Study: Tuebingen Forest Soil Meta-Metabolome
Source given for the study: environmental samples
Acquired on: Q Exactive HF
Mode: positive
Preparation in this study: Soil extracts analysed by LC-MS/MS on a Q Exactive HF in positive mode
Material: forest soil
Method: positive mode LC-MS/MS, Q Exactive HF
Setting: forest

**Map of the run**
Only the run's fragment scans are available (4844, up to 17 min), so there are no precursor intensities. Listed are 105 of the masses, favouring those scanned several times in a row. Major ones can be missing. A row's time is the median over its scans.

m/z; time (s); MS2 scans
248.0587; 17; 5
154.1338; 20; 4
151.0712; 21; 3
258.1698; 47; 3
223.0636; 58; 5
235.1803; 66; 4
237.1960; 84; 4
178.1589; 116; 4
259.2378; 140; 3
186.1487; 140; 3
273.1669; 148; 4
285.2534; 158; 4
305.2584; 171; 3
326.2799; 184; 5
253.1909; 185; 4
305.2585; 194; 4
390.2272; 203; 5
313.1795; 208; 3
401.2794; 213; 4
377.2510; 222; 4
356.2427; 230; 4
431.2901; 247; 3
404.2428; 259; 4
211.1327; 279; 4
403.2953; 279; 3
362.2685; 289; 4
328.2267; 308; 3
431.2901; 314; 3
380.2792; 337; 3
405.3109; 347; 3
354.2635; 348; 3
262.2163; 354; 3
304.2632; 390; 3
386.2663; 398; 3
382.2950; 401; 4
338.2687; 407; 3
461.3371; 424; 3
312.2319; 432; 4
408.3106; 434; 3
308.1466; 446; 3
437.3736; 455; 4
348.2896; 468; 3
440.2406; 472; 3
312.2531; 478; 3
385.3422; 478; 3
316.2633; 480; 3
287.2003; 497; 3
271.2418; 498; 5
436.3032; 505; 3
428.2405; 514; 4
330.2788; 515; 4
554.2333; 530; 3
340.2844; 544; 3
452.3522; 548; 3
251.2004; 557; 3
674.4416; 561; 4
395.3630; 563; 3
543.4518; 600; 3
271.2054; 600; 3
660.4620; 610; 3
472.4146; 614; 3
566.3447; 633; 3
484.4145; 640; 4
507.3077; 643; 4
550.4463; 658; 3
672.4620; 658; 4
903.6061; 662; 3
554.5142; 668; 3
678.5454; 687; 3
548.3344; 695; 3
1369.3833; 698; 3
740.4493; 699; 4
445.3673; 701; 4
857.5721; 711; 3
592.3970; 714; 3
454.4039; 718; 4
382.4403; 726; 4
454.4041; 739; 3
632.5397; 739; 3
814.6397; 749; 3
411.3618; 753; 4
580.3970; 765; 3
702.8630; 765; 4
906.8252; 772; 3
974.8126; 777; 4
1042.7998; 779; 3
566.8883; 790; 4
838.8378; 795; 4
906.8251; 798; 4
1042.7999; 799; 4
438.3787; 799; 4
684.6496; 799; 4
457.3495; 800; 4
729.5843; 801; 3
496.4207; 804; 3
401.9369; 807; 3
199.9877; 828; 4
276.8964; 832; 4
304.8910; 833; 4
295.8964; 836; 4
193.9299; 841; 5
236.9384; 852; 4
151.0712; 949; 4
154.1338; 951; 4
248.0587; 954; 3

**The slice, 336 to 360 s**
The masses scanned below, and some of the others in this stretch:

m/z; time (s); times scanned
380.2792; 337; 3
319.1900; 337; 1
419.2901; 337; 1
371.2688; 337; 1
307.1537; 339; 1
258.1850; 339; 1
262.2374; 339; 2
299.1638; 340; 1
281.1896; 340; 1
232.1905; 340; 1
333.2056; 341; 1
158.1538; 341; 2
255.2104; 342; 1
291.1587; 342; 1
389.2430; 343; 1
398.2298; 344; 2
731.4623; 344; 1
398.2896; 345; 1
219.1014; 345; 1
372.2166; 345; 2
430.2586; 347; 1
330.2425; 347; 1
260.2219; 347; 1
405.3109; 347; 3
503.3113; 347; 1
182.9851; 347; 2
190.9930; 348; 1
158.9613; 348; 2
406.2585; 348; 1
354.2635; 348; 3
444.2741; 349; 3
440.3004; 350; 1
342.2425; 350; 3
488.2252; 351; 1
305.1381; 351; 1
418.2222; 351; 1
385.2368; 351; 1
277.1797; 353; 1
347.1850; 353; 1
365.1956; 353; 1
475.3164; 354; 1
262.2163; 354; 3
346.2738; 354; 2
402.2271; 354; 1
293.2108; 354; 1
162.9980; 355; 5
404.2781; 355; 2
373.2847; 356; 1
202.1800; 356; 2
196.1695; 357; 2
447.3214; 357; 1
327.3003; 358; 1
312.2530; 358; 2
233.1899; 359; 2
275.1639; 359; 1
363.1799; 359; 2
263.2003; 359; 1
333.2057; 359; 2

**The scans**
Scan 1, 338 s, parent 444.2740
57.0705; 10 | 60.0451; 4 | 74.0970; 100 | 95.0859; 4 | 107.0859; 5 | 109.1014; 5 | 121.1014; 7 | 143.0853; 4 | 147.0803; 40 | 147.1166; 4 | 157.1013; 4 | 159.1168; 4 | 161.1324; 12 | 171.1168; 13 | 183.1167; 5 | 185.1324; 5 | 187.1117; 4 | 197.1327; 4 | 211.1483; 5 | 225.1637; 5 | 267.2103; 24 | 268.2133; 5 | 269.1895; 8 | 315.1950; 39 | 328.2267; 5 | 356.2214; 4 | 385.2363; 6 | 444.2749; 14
Best ion formula, uncertain: C26H38NO5+. A better scan would help confirm this. Confidence 0.77.
Peak formulas, by exact mass: 57.0705 C4H9+; 74.0970 C4H12N+; 95.0859 C7H11+; 107.0859 C8H11+; 109.1014 C8H13+; 147.0803 C10H11O+; 157.1013 C12H13+; 161.1324 C12H17+; 171.1168 C13H15+; 183.1167 C14H15+; 185.1324 C14H17+; 187.1117 C13H15O+; 197.1327 C15H17+; 211.1483 C16H19+; 225.1637 C17H21+; 267.2103 C20H27+; 269.1895 C19H25O+; 315.1950 C20H27O3+; 328.2267 C21H30NO2+; 444.2749 C26H38NO5+ precursor

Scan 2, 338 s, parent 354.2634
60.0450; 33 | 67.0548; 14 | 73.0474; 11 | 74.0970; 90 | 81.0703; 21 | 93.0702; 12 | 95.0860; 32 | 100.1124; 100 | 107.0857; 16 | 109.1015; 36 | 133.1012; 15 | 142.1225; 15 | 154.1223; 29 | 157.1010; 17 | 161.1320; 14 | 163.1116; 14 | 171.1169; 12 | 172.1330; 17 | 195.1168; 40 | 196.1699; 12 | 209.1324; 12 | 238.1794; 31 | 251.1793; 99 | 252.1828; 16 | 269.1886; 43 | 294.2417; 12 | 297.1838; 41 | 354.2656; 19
Ion C20H36NO4+, likely [M+H]+ of C20H35NO4; structure open. Confidence 0.78.
Peak formulas, by exact mass: 60.0450 C2H6NO+; 67.0548 C5H7+; 74.0970 C4H12N+; 81.0703 C6H9+; 93.0702 C7H9+; 95.0860 C7H11+; 100.1124 C6H14N+; 107.0857 C8H11+; 109.1015 C8H13+; 142.1225 C8H16NO+; 154.1223 C9H16NO+; 157.1010 C12H13+; 161.1320 C12H17+; 163.1116 C11H15O+; 171.1169 C13H15+; 172.1330 C9H18NO2+; 196.1699 C12H22NO+; 238.1794 C14H24NO2+; 251.1793 C19H23+; 354.2656 C20H36NO4+ precursor

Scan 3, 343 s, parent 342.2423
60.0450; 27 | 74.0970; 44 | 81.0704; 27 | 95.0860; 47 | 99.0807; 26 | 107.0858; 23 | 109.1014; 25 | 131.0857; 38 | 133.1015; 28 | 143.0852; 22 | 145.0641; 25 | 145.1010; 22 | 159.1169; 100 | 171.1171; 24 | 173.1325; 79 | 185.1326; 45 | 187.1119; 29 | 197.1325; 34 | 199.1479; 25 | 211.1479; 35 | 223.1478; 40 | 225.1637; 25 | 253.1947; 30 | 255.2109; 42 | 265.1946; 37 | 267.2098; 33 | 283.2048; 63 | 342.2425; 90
Ion C22H32NO2+, likely [M+H]+ of C22H31NO2; structure open. Confidence 0.79. Likely class: Prenol lipids.
Structure candidates for C22H31NO2 [M+H]+, most likely first: 12% CC(=O)NC(=O)C1(C)CCCC2(C)c3ccc(C(C)C)cc3CCC12 (in silico); 88% other
Peak formulas, by exact mass: 60.0450 C2H6NO+; 74.0970 C4H12N+; 81.0704 C6H9+; 95.0860 C7H11+; 99.0807 C6H11O+; 107.0858 C8H11+; 109.1014 C8H13+; 143.0852 C11H11+; 145.0641 C10H9O+; 171.1171 C13H15+; 185.1326 C14H17+; 187.1119 C13H15O+; 197.1325 C15H17+; 199.1479 C15H19+; 211.1479 C16H19+; 223.1478 C17H19+; 225.1637 C17H21+; 253.1947 C19H25+ loss of C3H7NO2; 255.2109 C19H27+ loss of C3H5NO2; 265.1946 C20H25+ loss of C2H7NO2; 283.2048 C20H27O+ loss of C2H5NO; 342.2425 C22H32NO2+ precursor

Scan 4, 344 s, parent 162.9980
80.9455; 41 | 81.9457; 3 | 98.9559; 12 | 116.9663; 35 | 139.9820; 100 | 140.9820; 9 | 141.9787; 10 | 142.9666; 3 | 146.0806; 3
Likely inorganic or metal-containing ion. Confidence 0.80.

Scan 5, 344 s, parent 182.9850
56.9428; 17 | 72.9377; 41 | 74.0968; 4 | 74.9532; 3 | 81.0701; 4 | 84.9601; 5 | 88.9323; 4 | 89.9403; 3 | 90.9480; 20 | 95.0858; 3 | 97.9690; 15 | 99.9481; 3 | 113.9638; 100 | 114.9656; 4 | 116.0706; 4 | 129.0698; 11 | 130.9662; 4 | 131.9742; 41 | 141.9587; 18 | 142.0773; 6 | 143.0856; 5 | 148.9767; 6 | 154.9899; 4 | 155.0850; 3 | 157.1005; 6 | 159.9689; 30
Likely inorganic or metal-containing ion. Confidence 0.80.

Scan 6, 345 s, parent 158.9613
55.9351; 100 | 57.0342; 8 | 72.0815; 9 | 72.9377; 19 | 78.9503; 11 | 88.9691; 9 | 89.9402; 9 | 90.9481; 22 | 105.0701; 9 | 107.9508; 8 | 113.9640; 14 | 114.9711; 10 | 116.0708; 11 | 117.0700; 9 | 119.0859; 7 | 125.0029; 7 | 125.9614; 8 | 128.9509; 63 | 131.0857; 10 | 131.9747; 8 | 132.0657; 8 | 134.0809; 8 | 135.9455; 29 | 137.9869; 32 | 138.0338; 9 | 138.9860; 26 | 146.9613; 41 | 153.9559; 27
Likely inorganic or metal-containing ion. Confidence 0.80.

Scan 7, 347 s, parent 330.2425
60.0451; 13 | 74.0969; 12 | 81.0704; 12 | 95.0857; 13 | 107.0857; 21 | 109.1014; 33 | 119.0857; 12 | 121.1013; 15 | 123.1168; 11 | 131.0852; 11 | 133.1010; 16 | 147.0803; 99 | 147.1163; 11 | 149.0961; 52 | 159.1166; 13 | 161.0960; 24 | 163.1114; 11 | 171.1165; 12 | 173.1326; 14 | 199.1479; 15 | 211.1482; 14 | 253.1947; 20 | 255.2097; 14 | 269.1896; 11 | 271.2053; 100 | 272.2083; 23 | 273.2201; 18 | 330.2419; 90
Best ion formula, uncertain: C21H32NO2+. Confidence 0.65.
Peak formulas, by exact mass: 60.0451 C2H6NO+; 74.0969 C4H12N+; 81.0704 C6H9+; 95.0857 C7H11+; 107.0857 C8H11+; 109.1014 C8H13+; 119.0857 C9H11+; 147.0803 C10H11O+; 149.0961 C10H13O+; 161.0960 C11H13O+; 163.1114 C11H15O+; 171.1165 C13H15+; 199.1479 C15H19+; 211.1482 C16H19+; 253.1947 C19H25+ loss of C2H7NO2; 269.1896 C19H25O+ loss of C2H7NO; 271.2053 C19H27O+ loss of C2H5NO; 330.2419 C21H32NO2+ precursor

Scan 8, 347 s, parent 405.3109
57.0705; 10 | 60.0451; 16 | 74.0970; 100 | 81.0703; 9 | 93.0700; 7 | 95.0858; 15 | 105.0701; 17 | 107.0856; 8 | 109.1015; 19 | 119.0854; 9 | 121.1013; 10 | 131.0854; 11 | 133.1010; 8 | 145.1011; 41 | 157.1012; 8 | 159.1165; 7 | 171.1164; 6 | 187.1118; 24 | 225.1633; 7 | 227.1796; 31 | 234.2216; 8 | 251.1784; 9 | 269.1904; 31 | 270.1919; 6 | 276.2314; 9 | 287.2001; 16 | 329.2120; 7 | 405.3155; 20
Best ion formula, uncertain: C24H41N2O3+. Confidence 0.53.
Peak formulas, by exact mass: 57.0705 C4H9+; 60.0451 C2H6NO+; 74.0970 C4H12N+; 81.0703 C6H9+; 93.0700 C7H9+; 95.0858 C7H11+; 105.0701 C8H9+; 107.0856 C8H11+; 109.1015 C8H13+; 119.0854 C9H11+; 157.1012 C12H13+; 171.1164 C13H15+; 187.1118 C13H15O+; 227.1796 C17H23+; 234.2216 C16H28N+; 276.2314 C18H30NO+; 287.2001 C19H27O2+; 405.3155 C24H41N2O3+ precursor

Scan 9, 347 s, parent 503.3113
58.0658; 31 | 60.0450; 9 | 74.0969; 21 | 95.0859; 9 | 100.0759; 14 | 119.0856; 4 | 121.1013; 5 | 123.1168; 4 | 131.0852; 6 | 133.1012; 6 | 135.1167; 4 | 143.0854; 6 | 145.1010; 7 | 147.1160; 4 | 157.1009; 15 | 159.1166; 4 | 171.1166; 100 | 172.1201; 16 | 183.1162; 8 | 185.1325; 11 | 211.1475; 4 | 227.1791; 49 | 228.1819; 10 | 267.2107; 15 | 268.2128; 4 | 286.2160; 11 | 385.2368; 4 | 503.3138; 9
Fragments with one fitting formula: 171.1166 C13H15+, 157.1009 C12H13+, 143.0854 C11H11+, 100.0759 C5H10NO+, 95.0859 C7H11+, 74.0969 C4H12N+.

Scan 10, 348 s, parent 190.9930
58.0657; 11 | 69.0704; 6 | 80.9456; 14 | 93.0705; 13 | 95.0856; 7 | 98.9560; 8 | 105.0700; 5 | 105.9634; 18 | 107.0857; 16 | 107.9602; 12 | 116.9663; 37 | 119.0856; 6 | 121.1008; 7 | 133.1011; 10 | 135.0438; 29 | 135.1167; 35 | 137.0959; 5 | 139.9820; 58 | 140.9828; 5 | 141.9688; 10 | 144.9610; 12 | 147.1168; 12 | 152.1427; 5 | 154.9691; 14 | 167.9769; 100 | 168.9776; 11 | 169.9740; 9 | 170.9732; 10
Likely inorganic or metal-containing ion. A better scan would help confirm this. Confidence 0.78.

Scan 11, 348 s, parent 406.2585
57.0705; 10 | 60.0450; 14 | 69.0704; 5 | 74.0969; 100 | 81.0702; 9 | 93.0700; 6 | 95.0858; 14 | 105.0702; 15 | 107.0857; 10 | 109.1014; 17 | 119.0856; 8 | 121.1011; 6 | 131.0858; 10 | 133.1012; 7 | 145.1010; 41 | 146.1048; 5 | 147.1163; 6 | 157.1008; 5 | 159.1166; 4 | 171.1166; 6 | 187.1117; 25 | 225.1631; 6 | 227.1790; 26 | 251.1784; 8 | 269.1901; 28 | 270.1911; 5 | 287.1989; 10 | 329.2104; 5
Best ion formula, uncertain: C23H36NO5+. Confidence 0.88.
Peak formulas, by exact mass: 57.0705 C4H9+; 60.0450 C2H6NO+; 69.0704 C5H9+; 74.0969 C4H12N+; 81.0702 C6H9+; 93.0700 C7H9+; 95.0858 C7H11+; 105.0702 C8H9+; 107.0857 C8H11+; 109.1014 C8H13+; 119.0856 C9H11+; 157.1008 C12H13+; 171.1166 C13H15+; 187.1117 C13H15O+; 225.1631 C17H21+; 227.1790 C17H23+; 269.1901 C19H25O+; 329.2104 C21H29O3+ loss of C2H7NO2

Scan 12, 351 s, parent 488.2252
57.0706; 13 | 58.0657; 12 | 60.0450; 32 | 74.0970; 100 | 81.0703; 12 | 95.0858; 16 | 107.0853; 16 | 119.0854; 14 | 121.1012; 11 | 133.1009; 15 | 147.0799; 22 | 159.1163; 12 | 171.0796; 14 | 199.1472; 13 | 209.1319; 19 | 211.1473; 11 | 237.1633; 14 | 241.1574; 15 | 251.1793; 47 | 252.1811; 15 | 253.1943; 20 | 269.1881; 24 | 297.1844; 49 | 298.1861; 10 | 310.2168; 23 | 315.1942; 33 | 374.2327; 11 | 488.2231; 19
Fragments with one fitting formula: 119.0854 C9H11+, 107.0853 C8H11+, 95.0858 C7H11+, 81.0703 C6H9+.

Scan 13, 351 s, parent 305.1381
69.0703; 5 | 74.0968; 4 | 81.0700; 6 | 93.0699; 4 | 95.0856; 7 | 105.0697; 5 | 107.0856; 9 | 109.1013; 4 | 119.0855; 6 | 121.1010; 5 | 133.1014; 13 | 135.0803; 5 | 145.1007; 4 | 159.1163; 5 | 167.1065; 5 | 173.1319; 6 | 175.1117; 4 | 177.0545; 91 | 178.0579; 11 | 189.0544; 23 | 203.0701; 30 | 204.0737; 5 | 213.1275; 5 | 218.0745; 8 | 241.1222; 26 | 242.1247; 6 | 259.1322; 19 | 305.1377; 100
Ion C17H21O5+, likely [M+H]+ of C17H20O5; structure open. Confidence 0.89.
Structure candidates for C17H20O5 [M+H]+, most likely first: 7% CC1(C(=O)O)CCCC2(C)c3ccc(O)c(O)c3C(=O)CC12 (in silico); 5% CC1(C(=O)O)CCCC2(C)c3cc(O)c(O)cc3C(=O)CC12 (in silico); 88% other
Peak formulas, by exact mass: 69.0703 C5H9+; 81.0700 C6H9+; 93.0699 C7H9+; 95.0856 C7H11+; 105.0697 C8H9+; 107.0856 C8H11+; 109.1013 C8H13+; 119.0855 C9H11+; 135.0803 C9H11O+; 167.1065 C10H15O2+; 175.1117 C12H15O+; 177.0545 C10H9O3+; 189.0544 C11H9O3+; 203.0701 C12H11O3+; 213.1275 C15H17O+ loss of C2H4O4; 241.1222 C16H17O2+ loss of CH2O2 + H2O; 259.1322 C16H19O3+ loss of CH2O2; 305.1377 C17H21O5+ precursor

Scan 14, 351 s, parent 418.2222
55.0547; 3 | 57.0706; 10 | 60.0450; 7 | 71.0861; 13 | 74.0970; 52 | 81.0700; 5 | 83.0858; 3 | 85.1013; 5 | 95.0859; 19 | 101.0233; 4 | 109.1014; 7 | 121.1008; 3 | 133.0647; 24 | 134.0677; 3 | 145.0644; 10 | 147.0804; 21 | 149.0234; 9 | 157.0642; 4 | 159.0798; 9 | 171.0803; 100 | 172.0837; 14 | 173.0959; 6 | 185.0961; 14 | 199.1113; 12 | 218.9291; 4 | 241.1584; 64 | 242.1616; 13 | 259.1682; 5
Ion formula C23H32NO6+; adduct and structure open. Confidence 0.99.
Peak formulas, by exact mass: 57.0706 C4H9+; 71.0861 C5H11+; 81.0700 C6H9+; 85.1013 C6H13+; 95.0859 C7H11+; 109.1014 C8H13+; 133.0647 C9H9O+; 145.0644 C10H9O+; 147.0804 C10H11O+; 149.0234 C8H5O3+; 157.0642 C11H9O+; 159.0798 C11H11O+; 171.0803 C12H11O+; 173.0959 C12H13O+; 185.0961 C13H13O+; 199.1113 C14H15O+; 241.1584 C17H21O+

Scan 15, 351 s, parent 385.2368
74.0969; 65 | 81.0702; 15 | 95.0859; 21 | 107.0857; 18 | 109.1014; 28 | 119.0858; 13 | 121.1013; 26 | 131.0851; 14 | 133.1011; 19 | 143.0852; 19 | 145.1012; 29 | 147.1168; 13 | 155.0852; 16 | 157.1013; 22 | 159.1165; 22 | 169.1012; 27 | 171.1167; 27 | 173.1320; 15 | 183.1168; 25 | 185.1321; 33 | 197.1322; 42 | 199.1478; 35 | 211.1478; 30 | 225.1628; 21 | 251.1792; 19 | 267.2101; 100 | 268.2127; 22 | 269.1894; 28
Ion formula C24H33O4+; adduct and structure open. Confidence 1.00.
Peak formulas, by exact mass: 81.0702 C6H9+; 95.0859 C7H11+; 107.0857 C8H11+; 109.1014 C8H13+; 119.0858 C9H11+; 143.0852 C11H11+; 155.0852 C12H11+; 157.1013 C12H13+; 169.1012 C13H13+; 171.1167 C13H15+; 183.1168 C14H15+; 185.1321 C14H17+; 197.1322 C15H17+; 199.1478 C15H19+; 211.1478 C16H19+; 251.1792 C19H23+; 267.2101 C20H27+; 269.1894 C19H25O+

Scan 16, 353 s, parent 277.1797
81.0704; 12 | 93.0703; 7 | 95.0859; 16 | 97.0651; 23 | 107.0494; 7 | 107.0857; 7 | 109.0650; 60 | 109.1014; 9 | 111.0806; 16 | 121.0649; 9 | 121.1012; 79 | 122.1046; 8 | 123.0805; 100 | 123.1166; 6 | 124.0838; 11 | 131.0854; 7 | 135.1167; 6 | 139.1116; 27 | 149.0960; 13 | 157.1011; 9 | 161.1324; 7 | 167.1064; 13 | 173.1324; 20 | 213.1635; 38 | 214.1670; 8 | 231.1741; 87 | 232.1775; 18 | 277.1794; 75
Ion C17H25O3+, likely [M+H]+ of C17H24O3; structure open. Confidence 0.98.
Structure candidates for C17H24O3 [M+H]+, most likely first: 55% 13-Keto-8(14)-Podocarpen-18-oic acid, CC1(C(=O)O)CCCC2(C)C3CCC(=O)C=C3CCC12; 4% CC1(C(=O)O)CCC2C(CCC3=CC(=O)CCC32C)C1; 3% CC(C)=C1CC(C)(C(=O)O)C23CCCC12CC(=O)CC3; 38% other
Peak formulas, by exact mass: 81.0704 C6H9+; 93.0703 C7H9+; 95.0859 C7H11+; 97.0651 C6H9O+; 107.0494 C7H7O+; 107.0857 C8H11+; 109.0650 C7H9O+; 109.1014 C8H13+; 111.0806 C7H11O+; 121.0649 C8H9O+; 123.0805 C8H11O+; 139.1116 C9H15O+; 149.0960 C10H13O+; 157.1011 C12H13+; 161.1324 C12H17+; 167.1064 C10H15O2+; 213.1635 C16H21+ loss of CH2O2 + H2O; 231.1741 C16H23O+ loss of CH2O2; 277.1794 C17H25O3+ precursor

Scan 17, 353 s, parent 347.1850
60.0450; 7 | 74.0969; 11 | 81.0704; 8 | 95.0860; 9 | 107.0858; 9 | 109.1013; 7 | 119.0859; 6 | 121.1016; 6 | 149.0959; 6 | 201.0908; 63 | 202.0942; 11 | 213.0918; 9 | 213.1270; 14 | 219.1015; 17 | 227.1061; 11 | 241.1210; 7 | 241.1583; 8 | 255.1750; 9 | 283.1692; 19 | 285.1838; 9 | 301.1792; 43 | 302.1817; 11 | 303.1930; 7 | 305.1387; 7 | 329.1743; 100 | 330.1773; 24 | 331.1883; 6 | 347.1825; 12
Ion formula C20H27O5+; adduct and structure open. Confidence 1.00.
Peak formulas, by exact mass: 81.0704 C6H9+; 95.0860 C7H11+; 107.0858 C8H11+; 109.1013 C8H13+; 119.0859 C9H11+; 149.0959 C10H13O+; 201.0908 C13H13O2+; 213.0918 C14H13O2+; 213.1270 C15H17O+; 219.1015 C13H15O3+; 227.1061 C15H15O2+; 241.1583 C17H21O+; 255.1750 C18H23O+ loss of C2H4O4; 283.1692 C19H23O2+ loss of CH2O2 + H2O; 301.1792 C19H25O3+ loss of CH2O2; 305.1387 C17H21O5+ loss of C3H6; 329.1743 C20H25O4+ loss of H2O; 347.1825 C20H27O5+ precursor

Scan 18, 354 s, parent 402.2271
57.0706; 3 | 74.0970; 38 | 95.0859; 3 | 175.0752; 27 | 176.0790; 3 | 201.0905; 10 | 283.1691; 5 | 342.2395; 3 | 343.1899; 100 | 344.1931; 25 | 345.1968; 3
Ion formula C23H32NO5+; adduct and structure open. Confidence 0.96.
Peak formulas, by exact mass: 175.0752 C11H11O2+; 201.0905 C13H13O2+; 283.1691 C19H23O2+; 343.1899 C21H27O4+ loss of C2H5NO

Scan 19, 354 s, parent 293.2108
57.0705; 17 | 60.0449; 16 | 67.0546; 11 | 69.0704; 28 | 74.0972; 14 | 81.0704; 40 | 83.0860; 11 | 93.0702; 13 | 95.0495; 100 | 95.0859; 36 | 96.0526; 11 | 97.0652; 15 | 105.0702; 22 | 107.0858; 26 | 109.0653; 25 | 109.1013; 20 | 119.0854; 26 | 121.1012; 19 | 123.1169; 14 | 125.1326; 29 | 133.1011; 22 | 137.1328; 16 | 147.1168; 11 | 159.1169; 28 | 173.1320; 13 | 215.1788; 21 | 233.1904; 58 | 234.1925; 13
Ion C18H29O3+, likely [M+H]+ of C18H28O3; structure open. Confidence 0.91.
Peak formulas, by exact mass: 57.0705 C4H9+; 67.0546 C5H7+; 69.0704 C5H9+; 81.0704 C6H9+; 83.0860 C6H11+; 93.0702 C7H9+; 95.0495 C6H7O+; 95.0859 C7H11+; 97.0652 C6H9O+; 105.0702 C8H9+; 107.0858 C8H11+; 109.0653 C7H9O+; 109.1013 C8H13+; 119.0854 C9H11+; 125.1326 C9H17+; 137.1328 C10H17+; 215.1788 C16H23+ loss of C2H6O3; 233.1904 C16H25O+ loss of C2H4O2

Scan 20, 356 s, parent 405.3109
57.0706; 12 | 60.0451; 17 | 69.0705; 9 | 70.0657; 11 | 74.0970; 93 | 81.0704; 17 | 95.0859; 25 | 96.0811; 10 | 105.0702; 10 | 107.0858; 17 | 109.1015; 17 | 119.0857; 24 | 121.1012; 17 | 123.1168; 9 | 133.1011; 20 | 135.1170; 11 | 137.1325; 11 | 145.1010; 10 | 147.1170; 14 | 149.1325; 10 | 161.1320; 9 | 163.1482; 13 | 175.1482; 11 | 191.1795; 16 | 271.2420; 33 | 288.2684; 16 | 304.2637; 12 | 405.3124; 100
Ion formula C24H41N2O3+; adduct and structure open. This ion alone may not settle the call. Confidence 0.96.
Peak formulas, by exact mass: 57.0706 C4H9+; 60.0451 C2H6NO+; 69.0705 C5H9+; 70.0657 C4H8N+; 74.0970 C4H12N+; 81.0704 C6H9+; 95.0859 C7H11+; 96.0811 C6H10N+; 105.0702 C8H9+; 107.0858 C8H11+; 109.1015 C8H13+; 119.0857 C9H11+; 137.1325 C10H17+; 149.1325 C11H17+; 161.1320 C12H17+; 163.1482 C12H19+; 175.1482 C13H19+; 191.1795 C14H23+; 271.2420 C20H31+; 288.2684 C20H34N+; 304.2637 C20H34NO+; 405.3124 C24H41N2O3+ precursor

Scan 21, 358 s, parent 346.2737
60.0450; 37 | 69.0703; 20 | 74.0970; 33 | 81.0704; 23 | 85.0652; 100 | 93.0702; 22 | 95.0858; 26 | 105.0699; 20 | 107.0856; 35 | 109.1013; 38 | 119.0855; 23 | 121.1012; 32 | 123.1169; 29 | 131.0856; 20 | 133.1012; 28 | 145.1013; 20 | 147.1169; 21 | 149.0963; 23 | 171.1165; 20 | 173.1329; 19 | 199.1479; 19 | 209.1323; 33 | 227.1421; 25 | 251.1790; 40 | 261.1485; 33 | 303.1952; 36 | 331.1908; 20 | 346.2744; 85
Best ion formula, uncertain: C22H36NO2+. Confidence 0.85.
Peak formulas, by exact mass: 60.0450 C2H6NO+; 69.0703 C5H9+; 74.0970 C4H12N+; 81.0704 C6H9+; 85.0652 C5H9O+; 93.0702 C7H9+; 95.0858 C7H11+; 105.0699 C8H9+; 107.0856 C8H11+; 109.1013 C8H13+; 119.0855 C9H11+; 149.0963 C10H13O+; 171.1165 C13H15+; 199.1479 C15H19+; 251.1790 C19H23+; 346.2744 C22H36NO2+ precursor

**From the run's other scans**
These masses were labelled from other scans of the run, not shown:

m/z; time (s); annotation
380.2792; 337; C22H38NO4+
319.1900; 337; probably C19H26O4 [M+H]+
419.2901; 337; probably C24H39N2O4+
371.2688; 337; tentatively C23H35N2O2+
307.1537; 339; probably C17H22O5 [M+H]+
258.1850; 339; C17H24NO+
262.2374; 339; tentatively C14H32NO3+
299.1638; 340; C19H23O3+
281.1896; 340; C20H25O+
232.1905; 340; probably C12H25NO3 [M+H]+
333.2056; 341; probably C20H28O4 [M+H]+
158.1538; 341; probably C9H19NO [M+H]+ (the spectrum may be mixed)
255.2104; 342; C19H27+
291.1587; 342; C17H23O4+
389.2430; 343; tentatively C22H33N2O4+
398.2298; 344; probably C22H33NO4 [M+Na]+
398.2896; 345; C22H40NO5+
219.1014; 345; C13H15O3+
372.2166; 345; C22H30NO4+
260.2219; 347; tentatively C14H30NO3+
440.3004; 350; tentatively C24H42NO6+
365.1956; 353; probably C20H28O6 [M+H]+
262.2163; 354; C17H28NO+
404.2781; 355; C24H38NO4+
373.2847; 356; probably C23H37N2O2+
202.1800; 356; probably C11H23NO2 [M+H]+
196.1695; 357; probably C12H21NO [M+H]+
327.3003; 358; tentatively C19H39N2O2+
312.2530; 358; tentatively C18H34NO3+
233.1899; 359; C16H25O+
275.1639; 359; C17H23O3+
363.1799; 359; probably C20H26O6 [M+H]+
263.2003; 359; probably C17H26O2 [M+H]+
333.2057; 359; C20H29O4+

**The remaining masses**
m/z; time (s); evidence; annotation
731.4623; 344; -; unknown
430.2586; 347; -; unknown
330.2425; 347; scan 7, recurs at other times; tentatively C21H32NO2+ (perhaps background, or a peak's tail)
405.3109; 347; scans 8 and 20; tentatively C24H41N2O3+
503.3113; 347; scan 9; unknown
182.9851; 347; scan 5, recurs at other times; probably an inorganic or metal-containing ion (perhaps background, or a peak's tail)
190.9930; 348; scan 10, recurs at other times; probably an inorganic or metal-containing ion (perhaps background, or a peak's tail)
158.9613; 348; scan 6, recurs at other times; probably an inorganic or metal-containing ion (perhaps background, or a peak's tail)
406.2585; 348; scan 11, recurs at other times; tentatively C23H36NO5+ (perhaps background, or a peak's tail)
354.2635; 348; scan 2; probably C20H35NO4 [M+H]+
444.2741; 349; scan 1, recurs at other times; tentatively C26H38NO5+ (perhaps background, or a peak's tail)
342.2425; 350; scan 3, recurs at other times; probably C22H31NO2 [M+H]+ (perhaps background, or a peak's tail)
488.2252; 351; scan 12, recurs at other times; unknown (perhaps background, or a peak's tail)
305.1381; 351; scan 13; probably C17H20O5 [M+H]+
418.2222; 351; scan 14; C23H32NO6+
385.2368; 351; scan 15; C24H33O4+
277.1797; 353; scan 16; probably C17H24O3 [M+H]+
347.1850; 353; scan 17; C20H27O5+
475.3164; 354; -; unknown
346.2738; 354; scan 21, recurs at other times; tentatively C22H36NO2+ (perhaps background, or a peak's tail)
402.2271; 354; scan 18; C23H32NO5+
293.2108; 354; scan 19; probably C18H28O3 [M+H]+
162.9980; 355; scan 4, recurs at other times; probably an inorganic or metal-containing ion (perhaps background, or a peak's tail)
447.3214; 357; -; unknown